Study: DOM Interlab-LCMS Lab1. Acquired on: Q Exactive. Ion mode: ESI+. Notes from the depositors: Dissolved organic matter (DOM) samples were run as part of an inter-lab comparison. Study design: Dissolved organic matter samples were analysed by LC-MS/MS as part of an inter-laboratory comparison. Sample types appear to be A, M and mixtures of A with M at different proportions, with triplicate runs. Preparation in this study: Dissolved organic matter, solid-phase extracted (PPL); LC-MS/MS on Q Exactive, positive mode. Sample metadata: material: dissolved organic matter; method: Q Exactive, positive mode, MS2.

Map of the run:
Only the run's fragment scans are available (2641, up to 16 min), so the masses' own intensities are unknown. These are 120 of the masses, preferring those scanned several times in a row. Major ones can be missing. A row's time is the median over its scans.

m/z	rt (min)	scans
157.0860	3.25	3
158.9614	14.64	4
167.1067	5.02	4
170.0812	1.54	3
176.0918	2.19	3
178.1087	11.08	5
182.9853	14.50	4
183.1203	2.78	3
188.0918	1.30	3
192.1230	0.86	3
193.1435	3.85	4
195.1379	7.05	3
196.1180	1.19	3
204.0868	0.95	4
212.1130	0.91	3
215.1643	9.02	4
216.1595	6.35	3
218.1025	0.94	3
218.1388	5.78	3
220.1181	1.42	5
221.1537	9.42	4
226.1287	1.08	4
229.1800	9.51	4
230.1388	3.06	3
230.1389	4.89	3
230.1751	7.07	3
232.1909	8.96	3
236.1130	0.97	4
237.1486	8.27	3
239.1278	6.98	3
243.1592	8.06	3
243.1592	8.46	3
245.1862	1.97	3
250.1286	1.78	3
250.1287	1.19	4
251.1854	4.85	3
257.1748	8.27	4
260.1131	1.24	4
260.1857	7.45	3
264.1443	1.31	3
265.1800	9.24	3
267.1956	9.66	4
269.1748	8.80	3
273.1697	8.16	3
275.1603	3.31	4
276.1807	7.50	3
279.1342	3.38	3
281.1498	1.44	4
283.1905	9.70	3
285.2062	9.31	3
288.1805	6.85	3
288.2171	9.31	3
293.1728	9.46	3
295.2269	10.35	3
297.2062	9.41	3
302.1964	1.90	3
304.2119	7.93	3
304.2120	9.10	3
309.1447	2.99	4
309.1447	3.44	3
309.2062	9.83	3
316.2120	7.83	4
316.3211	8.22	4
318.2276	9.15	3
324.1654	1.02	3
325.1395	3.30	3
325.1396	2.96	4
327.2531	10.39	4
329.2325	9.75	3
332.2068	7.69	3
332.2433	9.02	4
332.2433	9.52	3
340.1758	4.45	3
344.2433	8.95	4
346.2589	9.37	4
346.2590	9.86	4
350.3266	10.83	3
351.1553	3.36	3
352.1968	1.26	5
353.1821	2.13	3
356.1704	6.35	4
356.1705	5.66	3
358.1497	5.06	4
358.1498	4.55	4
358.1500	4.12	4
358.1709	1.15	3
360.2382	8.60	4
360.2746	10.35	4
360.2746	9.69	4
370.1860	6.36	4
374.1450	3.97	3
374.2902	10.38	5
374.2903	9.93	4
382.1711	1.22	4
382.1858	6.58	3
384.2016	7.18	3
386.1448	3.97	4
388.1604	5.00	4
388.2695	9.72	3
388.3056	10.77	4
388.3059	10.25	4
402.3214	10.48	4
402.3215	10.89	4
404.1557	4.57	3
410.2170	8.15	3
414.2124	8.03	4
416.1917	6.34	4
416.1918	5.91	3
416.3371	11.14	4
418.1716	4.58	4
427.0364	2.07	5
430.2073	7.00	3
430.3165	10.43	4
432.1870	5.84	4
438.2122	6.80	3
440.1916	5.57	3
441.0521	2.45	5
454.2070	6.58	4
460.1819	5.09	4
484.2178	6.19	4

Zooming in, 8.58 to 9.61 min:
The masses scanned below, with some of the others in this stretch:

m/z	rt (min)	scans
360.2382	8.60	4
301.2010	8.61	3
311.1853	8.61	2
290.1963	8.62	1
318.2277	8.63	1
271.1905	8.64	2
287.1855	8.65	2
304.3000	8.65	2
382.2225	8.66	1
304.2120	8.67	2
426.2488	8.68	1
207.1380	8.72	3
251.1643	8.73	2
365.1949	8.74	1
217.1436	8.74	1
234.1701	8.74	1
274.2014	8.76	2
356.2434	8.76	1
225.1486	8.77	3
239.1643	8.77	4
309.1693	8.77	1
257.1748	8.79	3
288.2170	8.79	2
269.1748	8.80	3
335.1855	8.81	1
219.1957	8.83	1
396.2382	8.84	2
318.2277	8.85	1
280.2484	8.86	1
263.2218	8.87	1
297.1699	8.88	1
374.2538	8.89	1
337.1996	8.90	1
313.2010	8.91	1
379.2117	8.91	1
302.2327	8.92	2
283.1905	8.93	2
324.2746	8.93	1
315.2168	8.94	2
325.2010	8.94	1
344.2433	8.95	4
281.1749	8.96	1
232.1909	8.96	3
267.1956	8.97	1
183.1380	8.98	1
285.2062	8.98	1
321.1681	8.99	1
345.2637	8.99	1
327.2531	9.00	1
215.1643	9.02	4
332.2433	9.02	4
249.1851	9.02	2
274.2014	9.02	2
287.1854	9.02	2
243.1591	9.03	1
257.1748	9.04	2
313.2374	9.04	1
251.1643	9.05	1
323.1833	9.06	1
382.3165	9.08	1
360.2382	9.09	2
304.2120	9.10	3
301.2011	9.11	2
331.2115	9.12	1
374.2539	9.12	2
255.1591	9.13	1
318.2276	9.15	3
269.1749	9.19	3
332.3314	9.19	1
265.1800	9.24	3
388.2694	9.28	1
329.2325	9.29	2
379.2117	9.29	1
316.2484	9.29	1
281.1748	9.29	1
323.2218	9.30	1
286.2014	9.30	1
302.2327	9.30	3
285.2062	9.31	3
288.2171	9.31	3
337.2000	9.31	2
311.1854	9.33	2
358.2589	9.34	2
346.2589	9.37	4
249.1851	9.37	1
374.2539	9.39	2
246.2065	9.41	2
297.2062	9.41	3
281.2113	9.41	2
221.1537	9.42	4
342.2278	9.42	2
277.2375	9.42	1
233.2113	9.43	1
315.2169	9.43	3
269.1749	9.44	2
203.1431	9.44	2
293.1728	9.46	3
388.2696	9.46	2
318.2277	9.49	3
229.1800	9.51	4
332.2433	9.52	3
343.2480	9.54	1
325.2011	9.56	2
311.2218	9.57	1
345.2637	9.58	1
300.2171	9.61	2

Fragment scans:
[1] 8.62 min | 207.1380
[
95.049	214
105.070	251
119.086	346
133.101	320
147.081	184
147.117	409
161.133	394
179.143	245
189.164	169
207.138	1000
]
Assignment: The ion is C13H19O2+. Estimated probability 1.00.
Peak formulas, by exact mass:
m/z 207.138 C13H19O2+ precursor
m/z 179.143 C12H19O+ loss of CO
m/z 161.133 C12H17+ loss of CH2O2
m/z 147.117 C11H15+ loss of C2H4O2
m/z 147.081 C10H11O+ loss of C3H8O
m/z 133.101 C10H13+ loss of C3H6O2
m/z 119.086 C9H11+ loss of C4H8O2
m/z 105.070 C8H9+
m/z 95.049 C6H7O+

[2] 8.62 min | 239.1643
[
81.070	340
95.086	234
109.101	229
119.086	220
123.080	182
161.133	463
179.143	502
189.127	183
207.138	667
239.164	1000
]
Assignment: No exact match. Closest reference: Methyl jasmonate, CCC=CCC1C(=O)CCC1CC(=O)OC ([M+H]+ 225.1485), shifted by +14.0157 (+CH2). Likely C14H22O3, observed as [M+H]+. Treat the relationship as a lead only.
Peak formulas, by exact mass:
m/z 239.164 C14H23O3+ precursor
m/z 207.138 C13H19O2+ loss of CH4O
m/z 189.127 C13H17O+
m/z 179.143 C12H19O+ loss of C2H4O2
m/z 161.133 C12H17+ loss of C2H6O3
m/z 123.080 C8H11O+
m/z 119.086 C9H11+
m/z 109.101 C8H13+
m/z 95.086 C7H11+
m/z 81.070 C6H9+

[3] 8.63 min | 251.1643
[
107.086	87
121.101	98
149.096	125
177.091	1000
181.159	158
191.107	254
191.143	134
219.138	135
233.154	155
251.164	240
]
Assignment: The ion is C15H23O3+. Estimated probability 1.00.
Peak formulas, by exact mass:
m/z 251.164 C15H23O3+ precursor
m/z 233.154 C15H21O2+ loss of H2O
m/z 219.138 C14H19O2+ loss of CH4O
m/z 191.143 C13H19O+ loss of C2H4O2
m/z 191.107 C12H15O2+ loss of C3H8O
m/z 181.159 C12H21O+ loss of C3H2O2
m/z 177.091 C11H13O2+ loss of C4H10O
m/z 149.096 C10H13O+
m/z 121.101 C9H13+
m/z 107.086 C8H11+

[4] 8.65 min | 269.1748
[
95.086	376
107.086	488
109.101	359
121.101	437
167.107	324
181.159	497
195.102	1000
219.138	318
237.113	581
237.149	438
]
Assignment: The ion is C15H25O4+. Estimated probability 1.00.
Peak formulas, by exact mass:
m/z 237.149 C14H21O3+ loss of CH4O
m/z 219.138 C14H19O2+
m/z 195.102 C11H15O3+ loss of C4H10O
m/z 181.159 C12H21O+ loss of C3H4O3
m/z 167.107 C10H15O2+
m/z 121.101 C9H13+
m/z 109.101 C8H13+
m/z 107.086 C8H11+
m/z 95.086 C7H11+

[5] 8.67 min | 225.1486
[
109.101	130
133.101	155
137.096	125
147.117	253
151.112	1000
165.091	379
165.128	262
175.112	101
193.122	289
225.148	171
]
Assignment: The ion is C13H21O3+. Estimated probability 1.00.
Peak formulas, by exact mass:
m/z 225.148 C13H21O3+ precursor
m/z 193.122 C12H17O2+ loss of CH4O
m/z 175.112 C12H15O+
m/z 165.128 C11H17O+ loss of C2H4O2
m/z 165.091 C10H13O2+ loss of C3H8O
m/z 151.112 C10H15O+ loss of C3H6O2
m/z 147.117 C11H15+ loss of C2H6O3
m/z 137.096 C9H13O+ loss of C4H8O2
m/z 133.101 C10H13+ loss of C3H8O3
m/z 109.101 C8H13+

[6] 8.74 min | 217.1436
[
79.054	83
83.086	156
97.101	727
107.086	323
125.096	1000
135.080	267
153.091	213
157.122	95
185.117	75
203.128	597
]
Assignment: [M+H]+ of C11H20O4, probably Dimethyl azelate, COC(=O)CCCCCCCC(=O)OC. Estimated probability 0.71. Likely class: Fatty Acyls.
Peak formulas, by exact mass:
m/z 203.128 C10H19O4+ loss of CH2
m/z 185.117 C10H17O3+ loss of CH4O
m/z 157.122 C9H17O2+ (piece *CCCCCCCC(=O)OC)
m/z 153.091 C9H13O2+
m/z 135.080 C9H11O+
m/z 125.096 C8H13O+ loss of C3H8O3
m/z 107.086 C8H11+
m/z 97.101 C7H13+
m/z 83.086 C6H11+
m/z 79.054 C6H7+
Ranked candidates for C11H20O4 [M+H]+:
Dimethyl azelate, COC(=O)CCCCCCCC(=O)OC 0.71
10-Methoxy-10-oxodecanoic acid, COC(=O)CCCCCCCCC(=O)O 0.04
not listed 0.25

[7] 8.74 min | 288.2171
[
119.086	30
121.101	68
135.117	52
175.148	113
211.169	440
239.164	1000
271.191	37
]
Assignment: The ion is C15H30NO4+. Estimated probability 1.00.
Peak formulas, by exact mass:
m/z 239.164 C14H23O3+
m/z 211.169 C13H23O2+ loss of C2H7NO2
m/z 175.148 C13H19+
m/z 135.117 C10H15+
m/z 121.101 C9H13+

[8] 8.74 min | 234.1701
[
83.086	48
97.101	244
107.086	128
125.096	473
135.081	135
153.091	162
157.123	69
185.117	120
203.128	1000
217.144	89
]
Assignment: Appears at about the same time as scan 6, and the two masses fit one molecule, C11H20O4, as [M+H]+ there and [M+NH4]+ here. Tentatively Dimethyl azelate, COC(=O)CCCCCCCC(=O)OC (C11H20O4, [M+NH4]+). Estimated probability 0.52. Likely class: Fatty Acyls.
Peak formulas, by exact mass:
m/z 217.144 C11H21O4+ loss of NH3
m/z 203.128 C10H19O4+ loss of CH5N
m/z 185.117 C10H17O3+
m/z 157.123 C9H17O2+ loss of C2H7NO2
m/z 153.091 C9H13O2+
m/z 135.081 C9H11O+
m/z 125.096 C8H13O+
m/z 107.086 C8H11+
m/z 97.101 C7H13+
m/z 83.086 C6H11+
Ranked candidates for C11H20O4 [M+NH4]+:
Dimethyl azelate, COC(=O)CCCCCCCC(=O)OC 0.52
10-Methoxy-10-oxodecanoic acid, COC(=O)CCCCCCCCC(=O)O 0.06
not listed 0.42

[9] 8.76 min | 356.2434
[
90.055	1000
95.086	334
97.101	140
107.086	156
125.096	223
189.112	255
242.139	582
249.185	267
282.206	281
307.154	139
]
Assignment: The ion is C19H34NO5+. Estimated probability 1.00. Likely class: Carboxylic acids and derivatives.
Peak formulas, by exact mass:
m/z 282.206 C16H28NO3+ loss of C3H6O2
m/z 249.185 C16H25O2+
m/z 242.139 C12H20NO4+
m/z 189.112 C9H17O4+
m/z 125.096 C8H13O+
m/z 107.086 C8H11+
m/z 97.101 C7H13+
m/z 95.086 C7H11+
m/z 90.055 C3H8NO2+

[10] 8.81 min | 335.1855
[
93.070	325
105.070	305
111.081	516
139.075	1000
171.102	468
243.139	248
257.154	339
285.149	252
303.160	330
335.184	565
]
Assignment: The ion is C19H27O5+. Estimated probability 1.00.
Peak formulas, by exact mass:
m/z 335.184 C19H27O5+ precursor
m/z 303.160 C18H23O4+ loss of CH4O
m/z 285.149 C18H21O3+
m/z 257.154 C17H21O2+ loss of C2H6O3
m/z 243.139 C16H19O2+ loss of C3H8O3
m/z 171.102 C9H15O3+
m/z 139.075 C8H11O2+
m/z 111.081 C7H11O+
m/z 105.070 C8H9+
m/z 93.070 C7H9+

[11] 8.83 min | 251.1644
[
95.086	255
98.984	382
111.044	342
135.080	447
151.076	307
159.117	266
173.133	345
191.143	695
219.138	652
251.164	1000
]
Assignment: The ion is C15H23O3+. Estimated probability 1.00.
Peak formulas, by exact mass:
m/z 251.164 C15H23O3+ precursor
m/z 219.138 C14H19O2+ loss of CH4O
m/z 191.143 C13H19O+ loss of C2H4O2
m/z 173.133 C13H17+ loss of C2H6O3
m/z 159.117 C12H15+ loss of C3H8O3
m/z 151.076 C9H11O2+
m/z 135.080 C9H11O+
m/z 111.044 C6H7O2+
m/z 95.086 C7H11+

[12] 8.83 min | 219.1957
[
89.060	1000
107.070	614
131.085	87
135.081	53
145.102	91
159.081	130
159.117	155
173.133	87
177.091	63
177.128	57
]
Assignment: Likely formula C12H26O3 ([M+H]+, ion C12H27O3+). Estimated probability 0.96.
Peak formulas, by exact mass:
m/z 107.070 C4H11O3+

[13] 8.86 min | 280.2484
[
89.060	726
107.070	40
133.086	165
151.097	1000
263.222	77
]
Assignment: Likely formula C14H30O4 ([M+NH4]+, ion C14H34NO4+). Estimated probability 0.99. Likely class: Organooxygen compounds.
Peak formulas, by exact mass:
m/z 263.222 C14H31O4+ loss of NH3
m/z 151.097 C6H15O4+
Ranked candidates for C14H30O4 [M+NH4]+:
2-[2-(2-octoxyethoxy)ethoxy]ethanol, CCCCCCCCOCCOCCOCCO 0.43
not listed 0.57

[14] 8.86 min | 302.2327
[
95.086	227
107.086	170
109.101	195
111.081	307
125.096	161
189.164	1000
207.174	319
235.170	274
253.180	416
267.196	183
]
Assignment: The ion is C16H32NO4+. Estimated probability 1.00.
Peak formulas, by exact mass:
m/z 267.196 C16H27O3+ loss of H2O + NH3
m/z 253.180 C15H25O3+
m/z 235.170 C15H23O2+
m/z 207.174 C14H23O+
m/z 189.164 C14H21+
m/z 125.096 C8H13O+
m/z 111.081 C7H11O+
m/z 109.101 C8H13+
m/z 107.086 C8H11+
m/z 95.086 C7H11+

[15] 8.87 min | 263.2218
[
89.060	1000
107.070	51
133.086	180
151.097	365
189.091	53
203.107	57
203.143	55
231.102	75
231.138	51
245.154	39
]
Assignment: Elutes with scan 13, and the two masses fit one molecule, C14H30O4, as [M+NH4]+ there and [M+H]+ here. [M+H]+ of C14H30O4; a weak lead is 2-[2-(2-octoxyethoxy)ethoxy]ethanol, CCCCCCCCOCCOCCOCCO or something close to it. Estimated probability 0.51. Likely class: Organooxygen compounds.
Peak formulas, by exact mass:
m/z 151.097 C6H15O4+
m/z 107.070 C4H11O3+
Ranked candidates for C14H30O4 [M+H]+:
2-[2-(2-octoxyethoxy)ethoxy]ethanol, CCCCCCCCOCCOCCOCCO 0.20
not listed 0.80

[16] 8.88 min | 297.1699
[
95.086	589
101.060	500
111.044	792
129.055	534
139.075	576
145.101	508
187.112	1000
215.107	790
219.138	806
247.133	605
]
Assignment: The ion is C16H25O5+. Estimated probability 1.00.
Peak formulas, by exact mass:
m/z 247.133 C15H19O3+
m/z 219.138 C14H19O2+ loss of C2H6O3
m/z 215.107 C14H15O2+
m/z 187.112 C13H15O+
m/z 145.101 C11H13+
m/z 139.075 C8H11O2+
m/z 129.055 C6H9O3+
m/z 111.044 C6H7O2+
m/z 101.060 C5H9O2+
m/z 95.086 C7H11+

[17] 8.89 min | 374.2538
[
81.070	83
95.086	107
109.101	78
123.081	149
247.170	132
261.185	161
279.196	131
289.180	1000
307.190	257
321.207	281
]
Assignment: Likely formula C19H32O6 ([M+NH4]+, ion C19H36NO6+). Estimated probability 0.99.
Peak formulas, by exact mass:
m/z 321.207 C19H29O4+ loss of 2 H2O + NH3
m/z 307.190 C18H27O4+
m/z 289.180 C18H25O3+
m/z 279.196 C17H27O3+
m/z 261.185 C17H25O2+
m/z 247.170 C16H23O2+
m/z 123.081 C8H11O+
m/z 109.101 C8H13+
m/z 95.086 C7H11+
m/z 81.070 C6H9+

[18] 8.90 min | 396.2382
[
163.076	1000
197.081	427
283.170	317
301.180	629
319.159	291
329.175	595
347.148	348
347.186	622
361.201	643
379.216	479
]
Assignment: Likely formula C21H30O6 ([M+NH4]+, ion C21H34NO6+). Estimated probability 0.97.
Peak formulas, by exact mass:
m/z 361.201 C21H29O5+ loss of H2O + NH3
m/z 347.186 C20H27O5+
m/z 329.175 C20H25O4+
m/z 301.180 C19H25O3+
m/z 283.170 C19H23O2+
m/z 197.081 C10H13O4+
m/z 163.076 C10H11O2+

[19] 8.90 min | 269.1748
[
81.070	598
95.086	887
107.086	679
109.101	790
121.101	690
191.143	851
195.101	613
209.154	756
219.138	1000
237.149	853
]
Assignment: The ion is C15H25O4+. Estimated probability 0.99.
Peak formulas, by exact mass:
m/z 237.149 C14H21O3+ loss of CH4O
m/z 219.138 C14H19O2+
m/z 209.154 C13H21O2+ loss of C2H4O2
m/z 195.101 C11H15O3+ loss of C4H10O
m/z 191.143 C13H19O+ loss of C2H6O3
m/z 121.101 C9H13+
m/z 109.101 C8H13+
m/z 107.086 C8H11+
m/z 95.086 C7H11+
m/z 81.070 C6H9+

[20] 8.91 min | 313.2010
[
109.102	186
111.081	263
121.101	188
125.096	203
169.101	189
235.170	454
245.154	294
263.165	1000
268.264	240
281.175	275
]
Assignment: Likely formula C17H28O5 ([M+H]+, ion C17H29O5+). Estimated probability 0.85.
Peak formulas, by exact mass:
m/z 281.175 C16H25O4+ loss of CH4O
m/z 263.165 C16H23O3+
m/z 245.154 C16H21O2+
m/z 235.170 C15H23O2+ loss of C2H6O3
m/z 169.101 C13H13+
m/z 125.096 C8H13O+
m/z 121.101 C9H13+
m/z 111.081 C7H11O+
m/z 109.102 C8H13+

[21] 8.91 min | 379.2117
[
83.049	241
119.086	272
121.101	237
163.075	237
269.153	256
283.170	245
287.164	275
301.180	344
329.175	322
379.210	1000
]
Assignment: Appears at about the same time as scan 18, and the two masses fit one molecule, C21H30O6, as [M+NH4]+ there and [M+H]+ here. So this ion is probably C21H31O6+.
Peak formulas, by exact mass:
m/z 379.210 C21H31O6+ precursor
m/z 329.175 C20H25O4+
m/z 301.180 C19H25O3+ loss of C2H6O3
m/z 287.164 C18H23O3+ loss of C3H8O3
m/z 283.170 C19H23O2+
m/z 269.153 C18H21O2+
m/z 163.075 C10H11O2+
m/z 121.101 C9H13+
m/z 119.086 C9H11+
m/z 83.049 C5H7O+

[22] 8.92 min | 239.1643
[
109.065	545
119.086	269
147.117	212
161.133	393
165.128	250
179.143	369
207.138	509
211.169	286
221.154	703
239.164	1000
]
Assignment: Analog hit: Methyl jasmonate | CCC=CCC1C(=O)CCC1CC(=O)OC | [M+H]+ | delta +14.0157 | +CH2. So [M+H]+ of C14H22O3. The link is tentative.
Peak formulas, by exact mass:
m/z 239.164 C14H23O3+ precursor
m/z 221.154 C14H21O2+ loss of H2O
m/z 207.138 C13H19O2+ loss of CH4O
m/z 179.143 C12H19O+ loss of C2H4O2
m/z 165.128 C11H17O+ loss of C3H6O2
m/z 161.133 C12H17+ loss of C2H6O3
m/z 147.117 C11H15+ loss of C3H8O3
m/z 119.086 C9H11+
m/z 109.065 C7H9O+

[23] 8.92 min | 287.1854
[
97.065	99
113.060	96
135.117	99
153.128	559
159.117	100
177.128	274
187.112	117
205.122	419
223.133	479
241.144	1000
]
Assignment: Likely formula C15H26O5 ([M+H]+, ion C15H27O5+). Estimated probability 0.99.
Peak formulas, by exact mass:
m/z 241.144 C13H21O4+ loss of C2H6O
m/z 223.133 C13H19O3+
m/z 205.122 C13H17O2+
m/z 187.112 C13H15O+
m/z 177.128 C12H17O+
m/z 159.117 C12H15+
m/z 153.128 C10H17O+
m/z 135.117 C10H15+
m/z 113.060 C6H9O2+
m/z 97.065 C6H9O+

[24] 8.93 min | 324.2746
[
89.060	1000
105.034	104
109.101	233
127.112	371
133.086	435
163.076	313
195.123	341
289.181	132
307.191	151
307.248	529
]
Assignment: Likely formula C16H34O5 ([M+NH4]+, ion C16H38NO5+). Estimated probability 0.99. Likely class: Organooxygen compounds.
Peak formulas, by exact mass:
m/z 307.248 C16H35O5+ loss of NH3
m/z 195.123 C8H19O5+
m/z 133.086 C6H13O3+
m/z 127.112 C8H15O+
m/z 109.101 C8H13+
m/z 89.060 C4H9O2+
Ranked candidates for C16H34O5 [M+NH4]+:
CCCCCCCCOCCOCCOCCOCCO 0.13
not listed 0.87

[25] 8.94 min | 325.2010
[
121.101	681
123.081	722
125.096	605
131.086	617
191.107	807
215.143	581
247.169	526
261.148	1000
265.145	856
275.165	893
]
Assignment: The ion is C18H29O5+. Estimated probability 0.99.
Peak formulas, by exact mass:
m/z 275.165 C17H23O3+
m/z 261.148 C16H21O3+
m/z 247.169 C16H23O2+ loss of C2H6O3
m/z 215.143 C15H19O+
m/z 191.107 C12H15O2+
m/z 131.086 C10H11+
m/z 125.096 C8H13O+
m/z 123.081 C8H11O+
m/z 121.101 C9H13+

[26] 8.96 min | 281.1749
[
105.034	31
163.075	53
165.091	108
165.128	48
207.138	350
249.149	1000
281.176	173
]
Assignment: The ion is C16H25O4+. Estimated probability 1.00.
Peak formulas, by exact mass:
m/z 281.176 C16H25O4+ precursor
m/z 249.149 C15H21O3+ loss of CH4O
m/z 207.138 C13H19O2+ loss of C3H6O2
m/z 165.128 C11H17O+
m/z 165.091 C10H13O2+
m/z 163.075 C10H11O2+

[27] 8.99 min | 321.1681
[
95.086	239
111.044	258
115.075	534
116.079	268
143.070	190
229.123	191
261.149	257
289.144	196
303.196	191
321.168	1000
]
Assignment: Best ion formula, uncertain: C16H26NaO5+. Another ion of the same compound would help confirm this. Estimated probability 0.59.
Peak formulas, by exact mass:
m/z 321.168 C16H26NaO5+ precursor
m/z 261.149 C16H21O3+
m/z 229.123 C15H17O2+
m/z 143.070 C7H11O3+
m/z 115.075 C6H11O2+
m/z 111.044 C6H7O2+
m/z 95.086 C7H11+

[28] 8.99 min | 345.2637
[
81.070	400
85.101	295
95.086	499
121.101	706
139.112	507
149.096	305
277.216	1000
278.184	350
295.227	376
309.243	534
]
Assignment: Tentatively the lipid FA 18:1;O3 methyl ester (C19H36O5, [M+H]+). Estimated probability 0.52.
Peak formulas, by exact mass:
m/z 309.243 C19H33O3+ loss of 2 H2O
m/z 295.227 C18H31O3+
m/z 277.216 C18H29O2+
m/z 149.096 C10H13O+
m/z 139.112 C9H15O+
m/z 121.101 C9H13+
m/z 95.086 C7H11+
m/z 85.101 C6H13+
m/z 81.070 C6H9+

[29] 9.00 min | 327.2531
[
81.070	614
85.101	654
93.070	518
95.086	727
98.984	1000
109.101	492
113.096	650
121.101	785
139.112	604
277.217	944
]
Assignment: Likely formula C19H34O4 ([M+H]+, ion C19H35O4+). Estimated probability 0.70.
Peak formulas, by exact mass:
m/z 277.217 C18H29O2+
m/z 139.112 C9H15O+
m/z 121.101 C9H13+
m/z 113.096 C7H13O+
m/z 109.101 C8H13+
m/z 95.086 C7H11+
m/z 93.070 C7H9+
m/z 85.101 C6H13+
m/z 81.070 C6H9+

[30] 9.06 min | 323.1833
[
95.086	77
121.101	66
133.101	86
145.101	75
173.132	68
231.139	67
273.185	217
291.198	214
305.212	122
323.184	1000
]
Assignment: Best ion formula, uncertain: C16H28NaO5+. Estimated probability 0.68.
Peak formulas, by exact mass:
m/z 323.184 C16H28NaO5+ precursor
m/z 231.139 C15H19O2+
m/z 173.132 C13H17+
m/z 145.101 C11H13+
m/z 133.101 C10H13+
m/z 121.101 C9H13+
m/z 95.086 C7H11+

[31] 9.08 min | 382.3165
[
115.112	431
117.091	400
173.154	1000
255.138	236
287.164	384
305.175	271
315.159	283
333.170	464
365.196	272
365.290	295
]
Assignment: Likely formula C19H40O6 ([M+NH4]+, ion C19H44NO6+). Much of the strong signal is not assigned to this ion.

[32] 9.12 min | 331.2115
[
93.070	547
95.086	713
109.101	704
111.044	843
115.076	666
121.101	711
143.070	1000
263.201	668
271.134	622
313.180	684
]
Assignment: Likely formula C17H30O6 ([M+H]+, ion C17H31O6+). Estimated probability 0.84.
Peak formulas, by exact mass:
m/z 143.070 C7H11O3+
m/z 121.101 C9H13+
m/z 115.076 C6H11O2+
m/z 111.044 C6H7O2+
m/z 109.101 C8H13+
m/z 95.086 C7H11+
m/z 93.070 C7H9+

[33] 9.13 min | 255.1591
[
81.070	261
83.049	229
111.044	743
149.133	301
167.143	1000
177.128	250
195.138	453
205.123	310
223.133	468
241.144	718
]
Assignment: Likely formula C14H22O4 ([M+H]+, ion C14H23O4+). Estimated probability 0.81.
Peak formulas, by exact mass:
m/z 241.144 C13H21O4+ loss of CH2
m/z 223.133 C13H19O3+ loss of CH4O
m/z 205.123 C13H17O2+
m/z 195.138 C12H19O2+ loss of C2H4O2
m/z 177.128 C12H17O+ loss of C2H6O3
m/z 167.143 C11H19O+ loss of C3H4O3
m/z 149.133 C11H17+
m/z 111.044 C6H7O2+
m/z 83.049 C5H7O+
m/z 81.070 C6H9+

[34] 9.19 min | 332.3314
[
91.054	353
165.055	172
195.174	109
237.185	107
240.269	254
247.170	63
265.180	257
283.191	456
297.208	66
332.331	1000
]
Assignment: The ion is C23H42N+.

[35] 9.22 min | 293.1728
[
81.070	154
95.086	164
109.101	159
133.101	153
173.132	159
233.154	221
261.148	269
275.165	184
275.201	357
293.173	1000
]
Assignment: The ion is C15H26NaO4+. Another ion of the same compound would help confirm this. Estimated probability 0.94.
Peak formulas, by exact mass:
m/z 293.173 C15H26NaO4+ precursor
m/z 233.154 C15H21O2+
m/z 173.132 C13H17+
m/z 133.101 C10H13+
m/z 109.101 C8H13+
m/z 95.086 C7H11+
m/z 81.070 C6H9+

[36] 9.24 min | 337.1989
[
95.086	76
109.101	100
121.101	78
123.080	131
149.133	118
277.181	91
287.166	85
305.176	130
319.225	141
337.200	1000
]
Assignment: Likely formula C17H30O5 ([M+Na]+, ion C17H30NaO5+). Another ion of the same compound would help confirm this. Estimated probability 0.91.
Peak formulas, by exact mass:
m/z 337.200 C17H30NaO5+ precursor
m/z 149.133 C11H17+
m/z 123.080 C8H11O+
m/z 121.101 C9H13+
m/z 109.101 C8H13+
m/z 95.086 C7H11+

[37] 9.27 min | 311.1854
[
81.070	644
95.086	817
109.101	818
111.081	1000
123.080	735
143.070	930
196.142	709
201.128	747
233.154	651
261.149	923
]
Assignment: Likely formula C17H26O5 ([M+H]+, ion C17H27O5+). Estimated probability 0.78.
Peak formulas, by exact mass:
m/z 261.149 C16H21O3+
m/z 233.154 C15H21O2+ loss of C2H6O3
m/z 201.128 C14H17O+
m/z 143.070 C7H11O3+
m/z 123.080 C8H11O+
m/z 111.081 C7H11O+
m/z 109.101 C8H13+
m/z 95.086 C7H11+
m/z 81.070 C6H9+

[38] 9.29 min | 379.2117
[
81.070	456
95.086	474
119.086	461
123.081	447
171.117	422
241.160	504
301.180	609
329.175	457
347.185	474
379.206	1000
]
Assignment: Likely formula C21H30O6 ([M+H]+, ion C21H31O6+). Estimated probability 0.85.
Peak formulas, by exact mass:
m/z 347.185 C20H27O5+ loss of CH4O
m/z 329.175 C20H25O4+
m/z 301.180 C19H25O3+ loss of C2H6O3
m/z 241.160 C17H21O+
m/z 171.117 C13H15+
m/z 123.081 C8H11O+
m/z 119.086 C9H11+
m/z 95.086 C7H11+
m/z 81.070 C6H9+

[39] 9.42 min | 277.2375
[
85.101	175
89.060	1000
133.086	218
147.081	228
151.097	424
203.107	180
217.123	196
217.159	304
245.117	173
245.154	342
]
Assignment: [M+H]+ of C15H32O4; a weak lead is 2-[2-(2-nonoxyethoxy)ethoxy]ethanol, CCCCCCCCCOCCOCCOCCO or something close to it. Estimated probability 0.51.
Peak formulas, by exact mass:
m/z 151.097 C6H15O4+
m/z 85.101 C6H13+
Ranked candidates for C15H32O4 [M+H]+:
2-[2-(2-nonoxyethoxy)ethoxy]ethanol, CCCCCCCCCOCCOCCOCCO 0.25
not listed 0.75

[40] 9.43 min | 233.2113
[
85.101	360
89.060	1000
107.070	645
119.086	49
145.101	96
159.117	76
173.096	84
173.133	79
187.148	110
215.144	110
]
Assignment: Likely formula C13H28O3 ([M+H]+, ion C13H29O3+). A better scan would help confirm this. Estimated probability 0.85.
Peak formulas, by exact mass:
m/z 107.070 C4H11O3+
m/z 85.101 C6H13+

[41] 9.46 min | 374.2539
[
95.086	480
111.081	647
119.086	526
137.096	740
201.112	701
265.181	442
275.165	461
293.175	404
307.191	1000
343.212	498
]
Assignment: Best ion formula, uncertain: C19H36NO6+. Estimated probability 0.81.
Peak formulas, by exact mass:
m/z 343.212 C18H31O6+ loss of CH5N
m/z 307.191 C18H27O4+
m/z 293.175 C17H25O4+
m/z 275.165 C17H23O3+
m/z 265.181 C16H25O3+
m/z 201.112 C10H17O4+
m/z 137.096 C9H13O+
m/z 119.086 C9H11+
m/z 111.081 C7H11O+
m/z 95.086 C7H11+

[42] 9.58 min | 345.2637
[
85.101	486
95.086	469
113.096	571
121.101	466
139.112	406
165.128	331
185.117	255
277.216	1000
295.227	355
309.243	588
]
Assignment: Tentatively the lipid FA 18:1;O3 methyl ester (C19H36O5, [M+H]+). Estimated probability 0.54.
Peak formulas, by exact mass:
m/z 309.243 C19H33O3+ loss of 2 H2O
m/z 295.227 C18H31O3+
m/z 277.216 C18H29O2+
m/z 185.117 C10H17O3+
m/z 165.128 C11H17O+
m/z 139.112 C9H15O+
m/z 121.101 C9H13+
m/z 113.096 C7H13O+
m/z 95.086 C7H11+
m/z 85.101 C6H13+

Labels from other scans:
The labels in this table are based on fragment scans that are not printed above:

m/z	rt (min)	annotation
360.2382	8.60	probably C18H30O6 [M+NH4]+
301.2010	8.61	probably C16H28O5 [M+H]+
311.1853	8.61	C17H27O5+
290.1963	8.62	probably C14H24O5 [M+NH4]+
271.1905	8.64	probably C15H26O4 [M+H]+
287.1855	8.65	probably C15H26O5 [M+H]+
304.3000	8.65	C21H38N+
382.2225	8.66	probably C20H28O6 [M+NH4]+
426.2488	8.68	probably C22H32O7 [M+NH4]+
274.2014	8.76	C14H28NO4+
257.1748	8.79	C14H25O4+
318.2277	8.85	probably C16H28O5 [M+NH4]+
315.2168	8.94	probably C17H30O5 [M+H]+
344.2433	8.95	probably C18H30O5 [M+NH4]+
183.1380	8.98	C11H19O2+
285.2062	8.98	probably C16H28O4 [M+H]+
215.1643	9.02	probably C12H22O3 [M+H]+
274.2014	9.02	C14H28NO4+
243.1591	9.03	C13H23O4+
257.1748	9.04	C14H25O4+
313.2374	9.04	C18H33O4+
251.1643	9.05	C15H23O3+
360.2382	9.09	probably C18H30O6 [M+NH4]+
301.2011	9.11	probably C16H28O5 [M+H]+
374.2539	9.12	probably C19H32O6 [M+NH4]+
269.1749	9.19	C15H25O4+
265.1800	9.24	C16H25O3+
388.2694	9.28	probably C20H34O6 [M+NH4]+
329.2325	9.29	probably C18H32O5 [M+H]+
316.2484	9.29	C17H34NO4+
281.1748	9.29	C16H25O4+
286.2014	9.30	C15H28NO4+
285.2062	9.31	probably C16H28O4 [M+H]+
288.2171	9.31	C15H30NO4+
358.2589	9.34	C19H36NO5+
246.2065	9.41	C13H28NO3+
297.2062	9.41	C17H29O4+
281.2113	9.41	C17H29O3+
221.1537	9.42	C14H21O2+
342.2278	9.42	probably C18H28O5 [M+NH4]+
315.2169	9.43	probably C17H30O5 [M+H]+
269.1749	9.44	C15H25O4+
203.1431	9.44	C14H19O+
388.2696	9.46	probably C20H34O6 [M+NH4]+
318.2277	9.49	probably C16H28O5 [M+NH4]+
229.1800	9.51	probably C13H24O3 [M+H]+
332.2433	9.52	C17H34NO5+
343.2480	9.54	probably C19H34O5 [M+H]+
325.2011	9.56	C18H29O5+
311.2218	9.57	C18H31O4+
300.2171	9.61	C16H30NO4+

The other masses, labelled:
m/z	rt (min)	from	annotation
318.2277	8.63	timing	probably [M+NH4]+ of the molecule that gives 301.2010 (C16H28O5)
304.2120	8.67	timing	probably [M+NH4]+ of the molecule that gives 287.1855 (C15H26O5)
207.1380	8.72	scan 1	C13H19O2+
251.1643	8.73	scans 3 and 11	C15H23O3+
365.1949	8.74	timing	probably [M+H]+ of the molecule that gives 382.2225 (C20H28O6)
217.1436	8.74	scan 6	likely Dimethyl azelate, C11H20O4 [M+H]+
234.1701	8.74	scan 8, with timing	probably [M+NH4]+ of the molecule that gives 217.1436 (likely Dimethyl azelate)
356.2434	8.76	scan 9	C19H34NO5+
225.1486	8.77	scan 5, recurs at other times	C13H21O3+ (perhaps background, or a peak's tail)
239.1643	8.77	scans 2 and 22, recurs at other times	probably C14H22O3 [M+H]+ (perhaps background, or a peak's tail)
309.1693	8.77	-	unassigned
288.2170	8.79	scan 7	C15H30NO4+
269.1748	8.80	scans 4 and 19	C15H25O4+
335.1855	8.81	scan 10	C19H27O5+
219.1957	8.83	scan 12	probably C12H26O3 [M+H]+
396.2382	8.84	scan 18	probably C21H30O6 [M+NH4]+
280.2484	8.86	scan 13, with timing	probably [M+NH4]+ of the molecule that gives 263.2218 (tentatively 2-[2-(2-octoxyethoxy)ethoxy]ethanol or an isomer), usually a lab contaminant
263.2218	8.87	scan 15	tentatively 2-[2-(2-octoxyethoxy)ethoxy]ethanol or an isomer, C14H30O4 [M+H]+, usually a lab contaminant
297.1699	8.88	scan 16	C16H25O5+
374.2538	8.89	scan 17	probably C19H32O6 [M+NH4]+
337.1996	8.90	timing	probably [M+Na]+ of the molecule that gives 315.2168 (C17H30O5)
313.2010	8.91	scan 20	probably C17H28O5 [M+H]+
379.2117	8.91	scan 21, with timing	probably [M+H]+ of the molecule that gives 396.2382 (C21H30O6)
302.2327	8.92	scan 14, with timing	probably [M+NH4]+ of the molecule that gives 285.2062 (C16H28O4)
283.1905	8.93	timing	probably [M+H-H2O]+ of the molecule that gives 318.2277 (C16H28O5)
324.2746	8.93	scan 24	probably C16H34O5 [M+NH4]+
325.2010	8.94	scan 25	C18H29O5+
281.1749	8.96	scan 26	C16H25O4+
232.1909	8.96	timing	probably [M+NH4]+ of the molecule that gives 215.1643 (C12H22O3)
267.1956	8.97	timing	probably [M+H-H2O]+ of the molecule that gives 285.2062 (C16H28O4)
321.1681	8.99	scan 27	tentatively C16H26NaO5+
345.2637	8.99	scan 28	tentatively FA 18:1;O3 methyl ester, C19H36O5 [M+H]+
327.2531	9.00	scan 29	probably C19H34O4 [M+H]+
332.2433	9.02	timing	probably [M+NH4]+ of the molecule that gives 315.2168 (C17H30O5)
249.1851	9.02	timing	probably [M+H-2H2O]+ of the molecule that gives 285.2062 (C16H28O4)
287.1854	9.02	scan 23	probably C15H26O5 [M+H]+
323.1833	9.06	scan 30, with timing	probably [M+Na]+ of the molecule that gives 301.2011 (C16H28O5)
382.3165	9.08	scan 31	probably C19H40O6 [M+NH4]+ (the spectrum may be mixed)
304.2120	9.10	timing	probably [M+NH4]+ of the molecule that gives 287.1854 (C15H26O5)
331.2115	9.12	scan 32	probably C17H30O6 [M+H]+
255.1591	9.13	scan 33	probably C14H22O4 [M+H]+
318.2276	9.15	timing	probably [M+NH4]+ of the molecule that gives 301.2011 (C16H28O5)
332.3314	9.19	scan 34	probably C23H42N+
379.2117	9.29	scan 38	probably C21H30O6 [M+H]+
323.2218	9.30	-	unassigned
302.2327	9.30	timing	probably [M+NH4]+ of the molecule that gives 285.2062 (C16H28O4)
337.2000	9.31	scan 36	probably C17H30O5 [M+Na]+
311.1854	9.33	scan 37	probably C17H26O5 [M+H]+
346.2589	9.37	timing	probably [M+NH4]+ of the molecule that gives 329.2325 (C18H32O5)
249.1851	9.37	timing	probably [M+H-2H2O]+ of the molecule that gives 285.2062 (C16H28O4)
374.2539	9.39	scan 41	tentatively C19H36NO6+
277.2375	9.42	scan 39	tentatively 2-[2-(2-nonoxyethoxy)ethoxy]ethanol or an isomer, C15H32O4 [M+H]+, usually a lab contaminant
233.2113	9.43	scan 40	probably C13H28O3 [M+H]+
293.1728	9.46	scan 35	probably C15H26NaO4+
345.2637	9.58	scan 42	tentatively FA 18:1;O3 methyl ester, C19H36O5 [M+H]+

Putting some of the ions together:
- At 8.61 min, 2 masses probably come from one molecule, C16H28O5: 301.2010 [M+H]+ and 318.2277 [M+NH4]+.
- At 8.65 min, 2 masses probably come from one molecule, C15H26O5: 287.1855 [M+H]+ and 304.2120 [M+NH4]+.
- At 8.66 min, 2 masses probably come from one molecule, C20H28O6: 382.2225 [M+NH4]+ and 365.1949 [M+H]+.
- At 8.74 min, 2 masses probably come from one molecule, likely Dimethyl azelate (C11H20O4): 217.1436 [M+H]+ and 234.1701 [M+NH4]+.
- At 8.84 min, 2 masses probably come from one molecule, C21H30O6: 396.2382 [M+NH4]+ and 379.2117 [M+H]+.
- At 8.85 min, 2 masses probably come from one molecule, C16H28O5: 318.2277 [M+NH4]+ and 283.1905 [M+H-H2O]+.
- At 8.87 min, 2 masses probably come from one molecule, tentatively 2-[2-(2-octoxyethoxy)ethoxy]ethanol or an isomer (C14H30O4), usually a lab contaminant: 263.2218 [M+H]+ and 280.2484 [M+NH4]+.
- At 8.94 min, 3 masses probably come from one molecule, C17H30O5: 315.2168 [M+H]+, 337.1996 [M+Na]+ and 332.2433 [M+NH4]+.
- At 8.98 min, 4 masses probably come from one molecule, C16H28O4: 285.2062 [M+H]+, 302.2327 [M+NH4]+, 267.1956 [M+H-H2O]+ and 249.1851 [M+H-2H2O]+.
- At 9.02 min, 2 masses probably come from one molecule, C12H22O3: 215.1643 [M+H]+ and 232.1909 [M+NH4]+.
- At 9.02 min, 2 masses probably come from one molecule, C15H26O5: 287.1854 [M+H]+ and 304.2120 [M+NH4]+.
- At 9.11 min, 3 masses probably come from one molecule, C16H28O5: 301.2011 [M+H]+, 323.1833 [M+Na]+ and 318.2276 [M+NH4]+.
- At 9.29 min, 2 masses probably come from one molecule, C18H32O5: 329.2325 [M+H]+ and 346.2589 [M+NH4]+.
- At 9.31 min, 3 masses probably come from one molecule, C16H28O4: 285.2062 [M+H]+, 302.2327 [M+NH4]+ and 249.1851 [M+H-2H2O]+.